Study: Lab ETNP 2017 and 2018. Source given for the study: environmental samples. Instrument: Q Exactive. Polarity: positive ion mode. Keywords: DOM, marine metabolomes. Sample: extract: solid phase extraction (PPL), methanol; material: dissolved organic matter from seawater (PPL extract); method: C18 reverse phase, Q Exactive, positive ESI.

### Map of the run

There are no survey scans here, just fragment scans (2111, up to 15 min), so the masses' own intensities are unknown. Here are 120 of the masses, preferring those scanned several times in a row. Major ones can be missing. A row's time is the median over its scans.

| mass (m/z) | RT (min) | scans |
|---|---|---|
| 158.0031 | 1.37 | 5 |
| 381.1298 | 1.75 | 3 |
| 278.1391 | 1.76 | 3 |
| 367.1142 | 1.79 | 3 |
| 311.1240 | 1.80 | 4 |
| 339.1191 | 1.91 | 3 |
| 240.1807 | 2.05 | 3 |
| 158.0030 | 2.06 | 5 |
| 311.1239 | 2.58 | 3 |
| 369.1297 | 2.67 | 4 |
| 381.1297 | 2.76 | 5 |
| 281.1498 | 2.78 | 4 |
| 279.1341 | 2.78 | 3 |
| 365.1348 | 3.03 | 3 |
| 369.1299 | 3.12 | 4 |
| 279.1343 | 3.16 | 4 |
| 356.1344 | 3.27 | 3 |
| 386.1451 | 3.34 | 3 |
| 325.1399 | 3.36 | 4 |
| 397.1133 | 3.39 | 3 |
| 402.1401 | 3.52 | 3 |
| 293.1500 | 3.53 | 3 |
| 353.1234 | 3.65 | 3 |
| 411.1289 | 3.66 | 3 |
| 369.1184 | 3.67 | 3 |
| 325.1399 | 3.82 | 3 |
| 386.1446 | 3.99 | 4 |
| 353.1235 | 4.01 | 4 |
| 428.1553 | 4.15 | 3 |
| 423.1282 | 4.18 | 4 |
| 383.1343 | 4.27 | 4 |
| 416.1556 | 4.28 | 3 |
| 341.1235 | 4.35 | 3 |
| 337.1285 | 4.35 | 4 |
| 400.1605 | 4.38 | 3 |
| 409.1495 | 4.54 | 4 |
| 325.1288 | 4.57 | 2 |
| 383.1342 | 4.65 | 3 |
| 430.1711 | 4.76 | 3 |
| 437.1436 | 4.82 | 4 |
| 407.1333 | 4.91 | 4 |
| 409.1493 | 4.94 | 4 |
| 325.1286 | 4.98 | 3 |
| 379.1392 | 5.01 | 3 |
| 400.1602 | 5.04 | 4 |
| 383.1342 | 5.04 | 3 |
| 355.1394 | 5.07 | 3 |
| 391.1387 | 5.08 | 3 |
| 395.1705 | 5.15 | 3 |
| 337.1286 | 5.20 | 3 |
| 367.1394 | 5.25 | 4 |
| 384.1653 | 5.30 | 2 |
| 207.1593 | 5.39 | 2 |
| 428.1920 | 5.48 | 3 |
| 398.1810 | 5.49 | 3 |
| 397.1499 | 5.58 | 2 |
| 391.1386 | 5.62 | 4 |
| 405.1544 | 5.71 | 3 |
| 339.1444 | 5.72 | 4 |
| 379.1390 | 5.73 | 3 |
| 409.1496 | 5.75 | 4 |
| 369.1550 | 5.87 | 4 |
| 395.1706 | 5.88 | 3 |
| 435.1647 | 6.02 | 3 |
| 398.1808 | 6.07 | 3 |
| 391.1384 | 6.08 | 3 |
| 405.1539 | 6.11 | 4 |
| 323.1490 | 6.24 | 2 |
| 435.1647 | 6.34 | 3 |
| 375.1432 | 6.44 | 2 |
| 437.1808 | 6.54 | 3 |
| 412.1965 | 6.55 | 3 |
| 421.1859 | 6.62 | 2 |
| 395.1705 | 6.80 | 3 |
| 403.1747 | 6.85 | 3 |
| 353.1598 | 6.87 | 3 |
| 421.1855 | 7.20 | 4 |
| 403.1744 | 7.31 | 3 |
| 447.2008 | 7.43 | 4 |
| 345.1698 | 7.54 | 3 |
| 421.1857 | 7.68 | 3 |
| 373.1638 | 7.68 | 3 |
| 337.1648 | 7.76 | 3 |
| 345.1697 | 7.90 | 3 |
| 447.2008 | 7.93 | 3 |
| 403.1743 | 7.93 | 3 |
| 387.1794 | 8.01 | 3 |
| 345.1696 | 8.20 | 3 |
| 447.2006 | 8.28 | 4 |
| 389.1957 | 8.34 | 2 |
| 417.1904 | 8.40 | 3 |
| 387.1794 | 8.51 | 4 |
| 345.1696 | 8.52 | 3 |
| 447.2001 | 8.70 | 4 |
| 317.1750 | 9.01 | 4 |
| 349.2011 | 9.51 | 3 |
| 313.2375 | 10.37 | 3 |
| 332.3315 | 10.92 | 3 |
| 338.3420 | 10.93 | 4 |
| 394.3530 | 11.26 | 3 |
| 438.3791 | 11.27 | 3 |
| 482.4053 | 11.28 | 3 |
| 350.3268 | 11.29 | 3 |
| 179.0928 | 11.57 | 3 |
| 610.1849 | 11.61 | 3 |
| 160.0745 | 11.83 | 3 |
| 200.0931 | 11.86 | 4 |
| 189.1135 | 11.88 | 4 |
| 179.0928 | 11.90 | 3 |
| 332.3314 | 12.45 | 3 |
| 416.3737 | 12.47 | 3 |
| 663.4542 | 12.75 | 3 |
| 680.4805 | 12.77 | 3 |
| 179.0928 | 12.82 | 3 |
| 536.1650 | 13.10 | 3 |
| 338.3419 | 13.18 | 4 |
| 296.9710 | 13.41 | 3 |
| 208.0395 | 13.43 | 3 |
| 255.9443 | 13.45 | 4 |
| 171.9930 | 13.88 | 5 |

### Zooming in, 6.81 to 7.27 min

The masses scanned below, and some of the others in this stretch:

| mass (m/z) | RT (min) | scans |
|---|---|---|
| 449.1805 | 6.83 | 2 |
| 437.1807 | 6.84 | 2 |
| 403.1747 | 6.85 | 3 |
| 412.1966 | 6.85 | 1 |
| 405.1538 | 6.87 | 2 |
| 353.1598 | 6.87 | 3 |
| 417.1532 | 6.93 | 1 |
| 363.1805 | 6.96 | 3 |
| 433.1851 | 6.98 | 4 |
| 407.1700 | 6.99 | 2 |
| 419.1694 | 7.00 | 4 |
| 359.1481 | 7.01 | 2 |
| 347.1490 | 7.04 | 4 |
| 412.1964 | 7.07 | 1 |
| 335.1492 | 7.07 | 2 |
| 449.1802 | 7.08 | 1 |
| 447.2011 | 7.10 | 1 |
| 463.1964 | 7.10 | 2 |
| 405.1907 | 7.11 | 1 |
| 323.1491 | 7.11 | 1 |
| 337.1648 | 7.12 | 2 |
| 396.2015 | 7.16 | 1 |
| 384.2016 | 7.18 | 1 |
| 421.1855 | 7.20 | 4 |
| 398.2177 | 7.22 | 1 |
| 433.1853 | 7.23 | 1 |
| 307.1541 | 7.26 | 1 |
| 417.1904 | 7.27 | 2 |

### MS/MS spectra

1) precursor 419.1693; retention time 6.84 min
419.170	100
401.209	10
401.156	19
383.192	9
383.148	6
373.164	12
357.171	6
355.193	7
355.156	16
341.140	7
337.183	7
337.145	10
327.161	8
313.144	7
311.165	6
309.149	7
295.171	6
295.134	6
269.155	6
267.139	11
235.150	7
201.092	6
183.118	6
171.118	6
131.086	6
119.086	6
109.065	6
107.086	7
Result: Best ion formula, uncertain: C22H27O8+. A better scan would help confirm this.
Peak assignments: 107.086 C8H11+ | 109.065 C7H9O+ | 119.086 C9H11+ | 131.086 C10H11+ | 171.118 C13H15+ | 183.118 C14H15+ | 201.092 C13H13O2+ | 267.139 C18H19O2+ | 309.149 C20H21O3+ | 311.165 C20H23O3+ | 313.144 C19H21O4+ | 337.145 C21H21O4+ | 341.140 C20H21O5+ | 355.156 C21H23O5+ | 357.171 C21H25O5+ | 373.164 C21H25O6+ | 383.148 C22H23O6+ | 419.170 C22H27O8+ (precursor)

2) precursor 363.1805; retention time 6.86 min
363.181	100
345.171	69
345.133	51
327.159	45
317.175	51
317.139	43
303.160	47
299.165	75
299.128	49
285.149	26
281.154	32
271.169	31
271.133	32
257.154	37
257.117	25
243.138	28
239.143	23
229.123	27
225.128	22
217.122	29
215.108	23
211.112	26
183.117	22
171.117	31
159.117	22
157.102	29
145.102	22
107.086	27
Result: C20H27O6+; most likely C20H26O6 as [M+H]+. No structure assigned.
Peak assignments: 107.086 C8H11+ | 145.102 C11H13+ | 157.102 C12H13+ | 159.117 C12H15+ | 171.117 C13H15+ | 183.117 C14H15+ | 211.112 C15H15O+ | 215.108 C14H15O2+ | 217.122 C14H17O2+ | 225.128 C16H17O+ | 229.123 C15H17O2+ | 239.143 C17H19O+ | 243.138 C16H19O2+ | 257.117 C16H17O3+ | 257.154 C17H21O2+ | 271.133 C17H19O3+ | 271.169 C18H23O2+ | 281.154 C19H21O2+ | 285.149 C18H21O3+ | 299.128 C18H19O4+ | 299.165 C19H23O3+ | 303.160 C18H23O4+ | 317.139 C18H21O5+ | 317.175 C19H25O4+ | 327.159 C20H23O4+ | 345.171 C20H25O5+ | 363.181 C20H27O6+ (precursor)

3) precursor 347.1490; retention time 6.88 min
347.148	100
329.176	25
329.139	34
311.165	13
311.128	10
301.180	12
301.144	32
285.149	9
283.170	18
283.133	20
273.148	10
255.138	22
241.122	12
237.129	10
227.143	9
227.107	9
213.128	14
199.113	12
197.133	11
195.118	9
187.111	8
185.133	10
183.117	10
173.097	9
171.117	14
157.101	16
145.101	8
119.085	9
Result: C19H23O6+; most likely C19H22O6 as [M+H]+. No structure assigned.
Ranked candidates for C19H22O6 [M+H]+: Gibberellic acid, C=C1CC23CC1(O)CCC2C12C=CC(O)C(C)(C(=O)O1)C2C3C(=O)O (0.17) | Ponalactone A, CC(C)C1OC(=O)C=C2C1=CC1OC(=O)C3(C)C(O)C4OC4C2(C)C13 (0.06) | none of these (0.77)
Peak assignments: 119.085 C9H11+ | 145.101 C11H13+ | 157.101 C12H13+ | 171.117 C13H15+ | 173.097 C12H13O+ | 183.117 C14H15+ | 185.133 C14H17+ | 187.111 C13H15O+ | 195.118 C15H15+ | 197.133 C15H17+ | 199.113 C14H15O+ | 213.128 C15H17O+ | 227.107 C15H15O2+ | 227.143 C16H19O+ | 241.122 C16H17O2+ | 255.138 C17H19O2+ | 273.148 C17H21O3+ | 283.133 C18H19O3+ | 285.149 C18H21O3+ | 301.144 C18H21O4+ | 311.128 C19H19O4+ | 329.139 C19H21O5+ | 347.148 C19H23O6+ (precursor)

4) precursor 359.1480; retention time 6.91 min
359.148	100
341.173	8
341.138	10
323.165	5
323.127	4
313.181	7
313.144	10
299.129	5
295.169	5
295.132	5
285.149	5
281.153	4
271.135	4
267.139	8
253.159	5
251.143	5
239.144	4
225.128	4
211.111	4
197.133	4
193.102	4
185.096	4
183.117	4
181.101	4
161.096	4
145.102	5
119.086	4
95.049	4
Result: Best ion formula, uncertain: C20H23O6+. Possibly formed in the source.
Peak assignments: 95.049 C6H7O+ | 119.086 C9H11+ | 145.102 C11H13+ | 161.096 C11H13O+ | 181.101 C14H13+ | 183.117 C14H15+ | 185.096 C13H13O+ | 193.102 C15H13+ | 197.133 C15H17+ | 211.111 C15H15O+ | 225.128 C16H17O+ | 239.144 C17H19O+ | 251.143 C18H19O+ | 253.159 C18H21O+ | 267.139 C18H19O2+ | 285.149 C18H21O3+ | 313.144 C19H21O4+ | 323.127 C20H19O4+ | 341.138 C20H21O5+ | 359.148 C20H23O6+ (precursor)

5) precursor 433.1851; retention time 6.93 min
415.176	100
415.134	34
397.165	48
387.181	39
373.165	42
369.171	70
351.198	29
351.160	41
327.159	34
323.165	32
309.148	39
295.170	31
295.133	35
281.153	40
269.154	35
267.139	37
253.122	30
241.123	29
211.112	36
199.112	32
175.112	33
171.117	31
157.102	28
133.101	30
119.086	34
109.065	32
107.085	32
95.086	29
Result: Neutral losses: 2 H2O to 397.165, CH2O2 to 387.181, C2H4O2 to 373.165, C6H12O6 to 253.122. Candidate ion formulas, none certain: C23H29O8+ 0.86. Top candidate: [M+H]+ of C23H28O8. Under C23H29O8+: assigned product ions: 415.176 C23H27O7+, 397.165 C23H25O6+, 387.181 C22H27O6+, 373.165 C21H25O6+, 369.171 C22H25O5+, 351.160 C22H23O4+, 327.159 C20H23O4+, 323.165 C21H23O3+, 309.148 C20H21O3+, 295.170 C20H23O2+, 295.133 C19H19O3+, 269.154 C18H21O2+, 267.139 C18H19O2+, 253.122 C17H17O2+, 241.123 C16H17O2+, 211.112 C15H15O+, 199.112 C14H15O+, 175.112 C12H15O+, 171.117 C13H15+, 157.102 C12H13+, 133.101 C10H13+, 119.086 C9H11+, 109.065 C7H9O+, 107.085 C8H11+, 95.086 C7H11+. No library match.

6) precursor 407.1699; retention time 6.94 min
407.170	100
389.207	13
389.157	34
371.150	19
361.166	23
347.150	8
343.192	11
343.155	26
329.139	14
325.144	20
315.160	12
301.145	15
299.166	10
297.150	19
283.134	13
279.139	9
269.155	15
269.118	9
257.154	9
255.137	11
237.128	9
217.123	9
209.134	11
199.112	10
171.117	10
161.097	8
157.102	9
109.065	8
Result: C21H27O8+; most likely C21H26O8 as [M+H]+. No structure assigned.
Peak assignments: 109.065 C7H9O+ | 157.102 C12H13+ | 161.097 C11H13O+ | 171.117 C13H15+ | 199.112 C14H15O+ | 217.123 C14H17O2+ | 237.128 C17H17O+ | 257.154 C17H21O2+ | 269.118 C17H17O3+ | 269.155 C18H21O2+ | 279.139 C19H19O2+ | 297.150 C19H21O3+ | 315.160 C19H23O4+ | 325.144 C20H21O4+ | 329.139 C19H21O5+ | 343.155 C20H23O5+ | 347.150 C19H23O6+ | 361.166 C20H25O6+ | 371.150 C21H23O6+ | 407.170 C21H27O8+ (precursor)

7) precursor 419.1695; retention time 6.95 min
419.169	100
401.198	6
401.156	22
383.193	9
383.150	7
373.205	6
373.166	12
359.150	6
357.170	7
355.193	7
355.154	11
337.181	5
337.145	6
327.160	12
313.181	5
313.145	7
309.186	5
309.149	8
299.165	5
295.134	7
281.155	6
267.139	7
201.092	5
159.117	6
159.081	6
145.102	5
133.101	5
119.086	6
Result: Best ion formula, uncertain: C22H27O8+.
Peak assignments: 119.086 C9H11+ | 133.101 C10H13+ | 145.102 C11H13+ | 159.081 C11H11O+ | 159.117 C12H15+ | 201.092 C13H13O2+ | 267.139 C18H19O2+ | 281.155 C19H21O2+ | 295.134 C19H19O3+ | 299.165 C19H23O3+ | 309.149 C20H21O3+ | 313.145 C19H21O4+ | 313.181 C20H25O3+ | 327.160 C20H23O4+ | 337.145 C21H21O4+ | 355.154 C21H23O5+ | 357.170 C21H25O5+ | 359.150 C20H23O6+ | 373.166 C21H25O6+ | 383.150 C22H23O6+ | 419.169 C22H27O8+ (precursor)

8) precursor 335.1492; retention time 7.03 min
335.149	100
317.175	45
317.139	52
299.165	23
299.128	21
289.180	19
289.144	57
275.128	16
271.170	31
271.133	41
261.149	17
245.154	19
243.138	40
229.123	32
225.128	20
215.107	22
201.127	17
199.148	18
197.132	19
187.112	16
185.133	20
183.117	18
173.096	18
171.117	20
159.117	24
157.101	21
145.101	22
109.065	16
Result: C18H23O6+; most likely C18H22O6 as [M+H]+. No structure assigned.
Peak assignments: 109.065 C7H9O+ | 145.101 C11H13+ | 157.101 C12H13+ | 159.117 C12H15+ | 171.117 C13H15+ | 173.096 C12H13O+ | 183.117 C14H15+ | 185.133 C14H17+ | 187.112 C13H15O+ | 197.132 C15H17+ | 199.148 C15H19+ | 201.127 C14H17O+ | 215.107 C14H15O2+ | 225.128 C16H17O+ | 229.123 C15H17O2+ | 243.138 C16H19O2+ | 245.154 C16H21O2+ | 261.149 C16H21O3+ | 271.133 C17H19O3+ | 275.128 C16H19O4+ | 289.144 C17H21O4+ | 299.128 C18H19O4+ | 317.139 C18H21O5+ | 335.149 C18H23O6+ (precursor)

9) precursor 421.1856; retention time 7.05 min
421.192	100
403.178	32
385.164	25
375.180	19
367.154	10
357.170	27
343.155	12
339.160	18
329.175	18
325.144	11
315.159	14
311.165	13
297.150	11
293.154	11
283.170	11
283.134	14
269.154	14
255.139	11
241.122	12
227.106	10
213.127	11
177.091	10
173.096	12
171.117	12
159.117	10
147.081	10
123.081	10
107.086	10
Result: Neutral losses: 2 H2O to 385.164, CH2O2 to 375.180, CH2O2 + H2O to 357.170, C6H12O6 to 241.122. By mass alone: 171.117 C13H15+, 159.117 C12H15+, 123.081 C8H11O+, 107.086 C8H11+. Formula: undetermined. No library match.

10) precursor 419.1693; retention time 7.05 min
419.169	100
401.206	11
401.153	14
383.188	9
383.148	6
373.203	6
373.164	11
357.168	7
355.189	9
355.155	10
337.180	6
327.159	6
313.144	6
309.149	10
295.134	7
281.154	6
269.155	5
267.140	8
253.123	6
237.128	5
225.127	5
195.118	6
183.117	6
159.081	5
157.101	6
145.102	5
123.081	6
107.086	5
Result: Best ion formula, uncertain: C22H27O8+. A better scan would help confirm this.
Peak assignments: 107.086 C8H11+ | 123.081 C8H11O+ | 145.102 C11H13+ | 157.101 C12H13+ | 159.081 C11H11O+ | 183.117 C14H15+ | 195.118 C15H15+ | 225.127 C16H17O+ | 237.128 C17H17O+ | 253.123 C17H17O2+ | 269.155 C18H21O2+ | 281.154 C19H21O2+ | 295.134 C19H19O3+ | 309.149 C20H21O3+ | 313.144 C19H21O4+ | 327.159 C20H23O4+ | 355.155 C21H23O5+ | 373.164 C21H25O6+ | 419.169 C22H27O8+ (precursor)

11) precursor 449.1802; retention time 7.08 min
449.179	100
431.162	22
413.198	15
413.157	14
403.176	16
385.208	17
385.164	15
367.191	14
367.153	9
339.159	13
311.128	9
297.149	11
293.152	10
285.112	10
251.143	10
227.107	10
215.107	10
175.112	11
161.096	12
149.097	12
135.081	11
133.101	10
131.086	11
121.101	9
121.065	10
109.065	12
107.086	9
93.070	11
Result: Best ion formula, uncertain: C23H29O9+. A better scan would help confirm this.
Peak assignments: 93.070 C7H9+ | 107.086 C8H11+ | 109.065 C7H9O+ | 121.065 C8H9O+ | 121.101 C9H13+ | 131.086 C10H11+ | 133.101 C10H13+ | 135.081 C9H11O+ | 149.097 C10H13O+ | 161.096 C11H13O+ | 175.112 C12H15O+ | 215.107 C14H15O2+ | 227.107 C15H15O2+ | 251.143 C18H19O+ | 285.112 C17H17O4+ | 297.149 C19H21O3+ | 311.128 C19H19O4+ | 339.159 C21H23O4+ | 367.153 C22H23O5+ | 385.164 C22H25O6+ | 403.176 C22H27O7+ | 449.179 C23H29O9+ (precursor)

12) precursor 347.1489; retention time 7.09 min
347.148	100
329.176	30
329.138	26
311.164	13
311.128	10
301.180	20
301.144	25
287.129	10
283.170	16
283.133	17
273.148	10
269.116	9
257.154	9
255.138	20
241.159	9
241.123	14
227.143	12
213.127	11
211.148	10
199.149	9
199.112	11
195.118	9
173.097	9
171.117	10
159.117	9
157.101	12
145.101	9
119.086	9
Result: C19H23O6+; most likely C19H22O6 as [M+H]+. No structure assigned.
Ranked candidates for C19H22O6 [M+H]+: Gibberellic acid, C=C1CC23CC1(O)CCC2C12C=CC(O)C(C)(C(=O)O1)C2C3C(=O)O (0.17) | Ponalactone A, CC(C)C1OC(=O)C=C2C1=CC1OC(=O)C3(C)C(O)C4OC4C2(C)C13 (0.06) | none of these (0.77)
Peak assignments: 119.086 C9H11+ | 145.101 C11H13+ | 157.101 C12H13+ | 159.117 C12H15+ | 171.117 C13H15+ | 173.097 C12H13O+ | 195.118 C15H15+ | 199.112 C14H15O+ | 199.149 C15H19+ | 211.148 C16H19+ | 213.127 C15H17O+ | 227.143 C16H19O+ | 241.123 C16H17O2+ | 241.159 C17H21O+ | 255.138 C17H19O2+ | 257.154 C17H21O2+ | 273.148 C17H21O3+ | 283.133 C18H19O3+ | 287.129 C17H19O4+ | 301.144 C18H21O4+ | 311.128 C19H19O4+ | 329.138 C19H21O5+ | 347.148 C19H23O6+ (precursor)

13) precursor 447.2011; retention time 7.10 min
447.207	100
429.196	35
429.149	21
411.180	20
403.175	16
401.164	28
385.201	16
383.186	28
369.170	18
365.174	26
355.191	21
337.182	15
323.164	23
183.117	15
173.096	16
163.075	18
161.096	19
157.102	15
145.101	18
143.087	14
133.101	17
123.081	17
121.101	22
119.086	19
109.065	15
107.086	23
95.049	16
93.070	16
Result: Best ion formula, uncertain: C24H31O8+.
Peak assignments: 93.070 C7H9+ | 95.049 C6H7O+ | 107.086 C8H11+ | 109.065 C7H9O+ | 119.086 C9H11+ | 121.101 C9H13+ | 123.081 C8H11O+ | 133.101 C10H13+ | 143.087 C11H11+ | 145.101 C11H13+ | 157.102 C12H13+ | 161.096 C11H13O+ | 163.075 C10H11O2+ | 173.096 C12H13O+ | 183.117 C14H15+ | 323.164 C21H23O3+ | 355.191 C22H27O4+ | 369.170 C22H25O5+ | 383.186 C23H27O5+ | 385.201 C23H29O5+ | 403.175 C22H27O7+ | 411.180 C24H27O6+ | 447.207 C24H31O8+ (precursor)

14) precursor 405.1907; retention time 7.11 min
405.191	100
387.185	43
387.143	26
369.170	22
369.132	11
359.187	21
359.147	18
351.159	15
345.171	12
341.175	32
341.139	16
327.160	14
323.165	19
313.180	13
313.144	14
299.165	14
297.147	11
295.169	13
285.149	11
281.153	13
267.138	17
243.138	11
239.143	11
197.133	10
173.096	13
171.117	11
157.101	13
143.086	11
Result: C22H29O7+; most likely C22H28O7 as [M+H]+. No structure assigned.
Peak assignments: 143.086 C11H11+ | 157.101 C12H13+ | 171.117 C13H15+ | 173.096 C12H13O+ | 197.133 C15H17+ | 239.143 C17H19O+ | 243.138 C16H19O2+ | 267.138 C18H19O2+ | 281.153 C19H21O2+ | 285.149 C18H21O3+ | 295.169 C20H23O2+ | 299.165 C19H23O3+ | 313.144 C19H21O4+ | 313.180 C20H25O3+ | 323.165 C21H23O3+ | 327.160 C20H23O4+ | 341.139 C20H21O5+ | 341.175 C21H25O4+ | 345.171 C20H25O5+ | 351.159 C22H23O4+ | 369.170 C22H25O5+ | 405.191 C22H29O7+ (precursor)

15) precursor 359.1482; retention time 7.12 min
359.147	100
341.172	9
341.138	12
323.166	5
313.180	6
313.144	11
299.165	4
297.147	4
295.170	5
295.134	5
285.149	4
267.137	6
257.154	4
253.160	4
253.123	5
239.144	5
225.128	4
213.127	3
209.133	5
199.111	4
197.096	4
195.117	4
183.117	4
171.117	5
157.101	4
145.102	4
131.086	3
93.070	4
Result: Best ion formula, uncertain: C18H24NaO6+.
Peak assignments: 93.070 C7H9+ | 131.086 C10H11+ | 145.102 C11H13+ | 157.101 C12H13+ | 171.117 C13H15+ | 183.117 C14H15+ | 195.117 C15H15+ | 197.096 C14H13O+ | 199.111 C14H15O+ | 209.133 C16H17+ | 213.127 C15H17O+ | 225.128 C16H17O+ | 239.144 C17H19O+ | 253.123 C17H17O2+ | 257.154 C17H21O2+ | 285.149 C18H21O3+ | 297.147 C17H22NaO3+ | 359.147 C18H24NaO6+ (precursor)

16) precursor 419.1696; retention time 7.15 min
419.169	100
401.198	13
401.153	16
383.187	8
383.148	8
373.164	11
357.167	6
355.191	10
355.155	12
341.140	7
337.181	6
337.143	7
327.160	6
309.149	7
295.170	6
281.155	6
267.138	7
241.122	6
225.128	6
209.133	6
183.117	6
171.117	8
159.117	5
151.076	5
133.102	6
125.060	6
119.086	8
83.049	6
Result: Best ion formula, uncertain: C22H27O8+. A better scan would help confirm this.
Peak assignments: 83.049 C5H7O+ | 119.086 C9H11+ | 125.060 C7H9O2+ | 133.102 C10H13+ | 151.076 C9H11O2+ | 159.117 C12H15+ | 171.117 C13H15+ | 183.117 C14H15+ | 209.133 C16H17+ | 225.128 C16H17O+ | 241.122 C16H17O2+ | 267.138 C18H19O2+ | 295.170 C20H23O2+ | 309.149 C20H21O3+ | 327.160 C20H23O4+ | 341.140 C20H21O5+ | 355.155 C21H23O5+ | 373.164 C21H25O6+ | 419.169 C22H27O8+ (precursor)

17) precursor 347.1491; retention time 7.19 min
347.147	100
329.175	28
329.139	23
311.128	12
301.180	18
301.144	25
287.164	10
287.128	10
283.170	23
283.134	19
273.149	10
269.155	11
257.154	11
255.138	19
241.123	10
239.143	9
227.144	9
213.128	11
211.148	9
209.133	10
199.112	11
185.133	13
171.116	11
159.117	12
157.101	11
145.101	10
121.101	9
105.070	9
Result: C19H23O6+; most likely C19H22O6 as [M+H]+. No structure assigned.
Ranked candidates for C19H22O6 [M+H]+: Gibberellic acid, C=C1CC23CC1(O)CCC2C12C=CC(O)C(C)(C(=O)O1)C2C3C(=O)O (0.17) | Ponalactone A, CC(C)C1OC(=O)C=C2C1=CC1OC(=O)C3(C)C(O)C4OC4C2(C)C13 (0.06) | none of these (0.77)
Peak assignments: 105.070 C8H9+ | 121.101 C9H13+ | 145.101 C11H13+ | 157.101 C12H13+ | 159.117 C12H15+ | 171.116 C13H15+ | 185.133 C14H17+ | 199.112 C14H15O+ | 209.133 C16H17+ | 211.148 C16H19+ | 213.128 C15H17O+ | 227.144 C16H19O+ | 239.143 C17H19O+ | 241.123 C16H17O2+ | 255.138 C17H19O2+ | 257.154 C17H21O2+ | 273.149 C17H21O3+ | 283.134 C18H19O3+ | 287.128 C17H19O4+ | 301.144 C18H21O4+ | 311.128 C19H19O4+ | 329.139 C19H21O5+ | 347.147 C19H23O6+ (precursor)

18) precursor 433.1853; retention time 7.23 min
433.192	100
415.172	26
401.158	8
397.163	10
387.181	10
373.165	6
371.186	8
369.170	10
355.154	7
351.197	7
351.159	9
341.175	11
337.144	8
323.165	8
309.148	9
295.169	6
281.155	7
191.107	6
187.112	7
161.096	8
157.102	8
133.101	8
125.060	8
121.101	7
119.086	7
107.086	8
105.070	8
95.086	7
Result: Neutral losses: CH4O to 401.158, 2 H2O to 397.163, CH2O2 to 387.181, CH2O2 + H2O to 369.170. By mass alone: 157.102 C12H13+, 133.101 C10H13+, 125.060 C7H9O2+, 121.101 C9H13+, 119.086 C9H11+, 107.086 C8H11+, 105.070 C8H9+, 95.086 C7H11+. Formula: undetermined. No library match.

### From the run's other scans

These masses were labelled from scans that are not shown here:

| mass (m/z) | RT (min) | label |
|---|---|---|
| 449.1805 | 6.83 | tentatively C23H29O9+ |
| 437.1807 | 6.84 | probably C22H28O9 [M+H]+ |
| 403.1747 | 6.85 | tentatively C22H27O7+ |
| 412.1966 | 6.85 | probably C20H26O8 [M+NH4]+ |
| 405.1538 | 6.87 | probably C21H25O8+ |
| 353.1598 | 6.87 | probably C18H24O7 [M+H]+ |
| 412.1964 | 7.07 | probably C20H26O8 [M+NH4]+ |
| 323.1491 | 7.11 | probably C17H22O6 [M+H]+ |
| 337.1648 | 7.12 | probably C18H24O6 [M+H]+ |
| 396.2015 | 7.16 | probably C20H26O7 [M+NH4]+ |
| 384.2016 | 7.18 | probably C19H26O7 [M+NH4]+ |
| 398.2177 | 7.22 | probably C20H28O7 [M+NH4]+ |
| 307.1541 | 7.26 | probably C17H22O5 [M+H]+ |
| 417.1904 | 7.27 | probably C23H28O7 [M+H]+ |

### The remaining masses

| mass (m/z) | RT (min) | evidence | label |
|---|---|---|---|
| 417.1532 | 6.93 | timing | probably [M+Na]+ of the molecule that gives 412.1966 (C20H26O8) |
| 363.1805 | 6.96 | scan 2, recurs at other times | probably C20H26O6 [M+H]+ (perhaps background, or a peak's tail) |
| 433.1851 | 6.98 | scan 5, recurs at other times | no label (perhaps background, or a peak's tail) |
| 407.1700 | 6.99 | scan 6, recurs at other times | probably C21H26O8 [M+H]+ (perhaps background, or a peak's tail) |
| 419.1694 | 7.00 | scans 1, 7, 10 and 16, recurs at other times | tentatively C22H27O8+ (perhaps background, or a peak's tail) |
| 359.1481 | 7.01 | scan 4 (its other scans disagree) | tentatively C20H23O6+ |
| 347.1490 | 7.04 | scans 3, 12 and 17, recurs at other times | probably C19H22O6 [M+H]+ (perhaps background, or a peak's tail) |
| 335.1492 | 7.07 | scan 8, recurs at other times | probably C18H22O6 [M+H]+ (perhaps background, or a peak's tail) |
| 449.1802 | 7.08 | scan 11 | tentatively C23H29O9+ |
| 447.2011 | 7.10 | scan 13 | tentatively C24H31O8+ |
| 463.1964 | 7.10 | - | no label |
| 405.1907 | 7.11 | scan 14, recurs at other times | probably C22H28O7 [M+H]+ (perhaps background, or a peak's tail) |
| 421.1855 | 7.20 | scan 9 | no label |
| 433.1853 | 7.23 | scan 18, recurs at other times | no label (perhaps background, or a peak's tail) |

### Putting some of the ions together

- At 6.85 min, 2 masses probably come from one molecule, C20H26O8: 412.1966 [M+NH4]+ and 417.1532 [M+Na]+.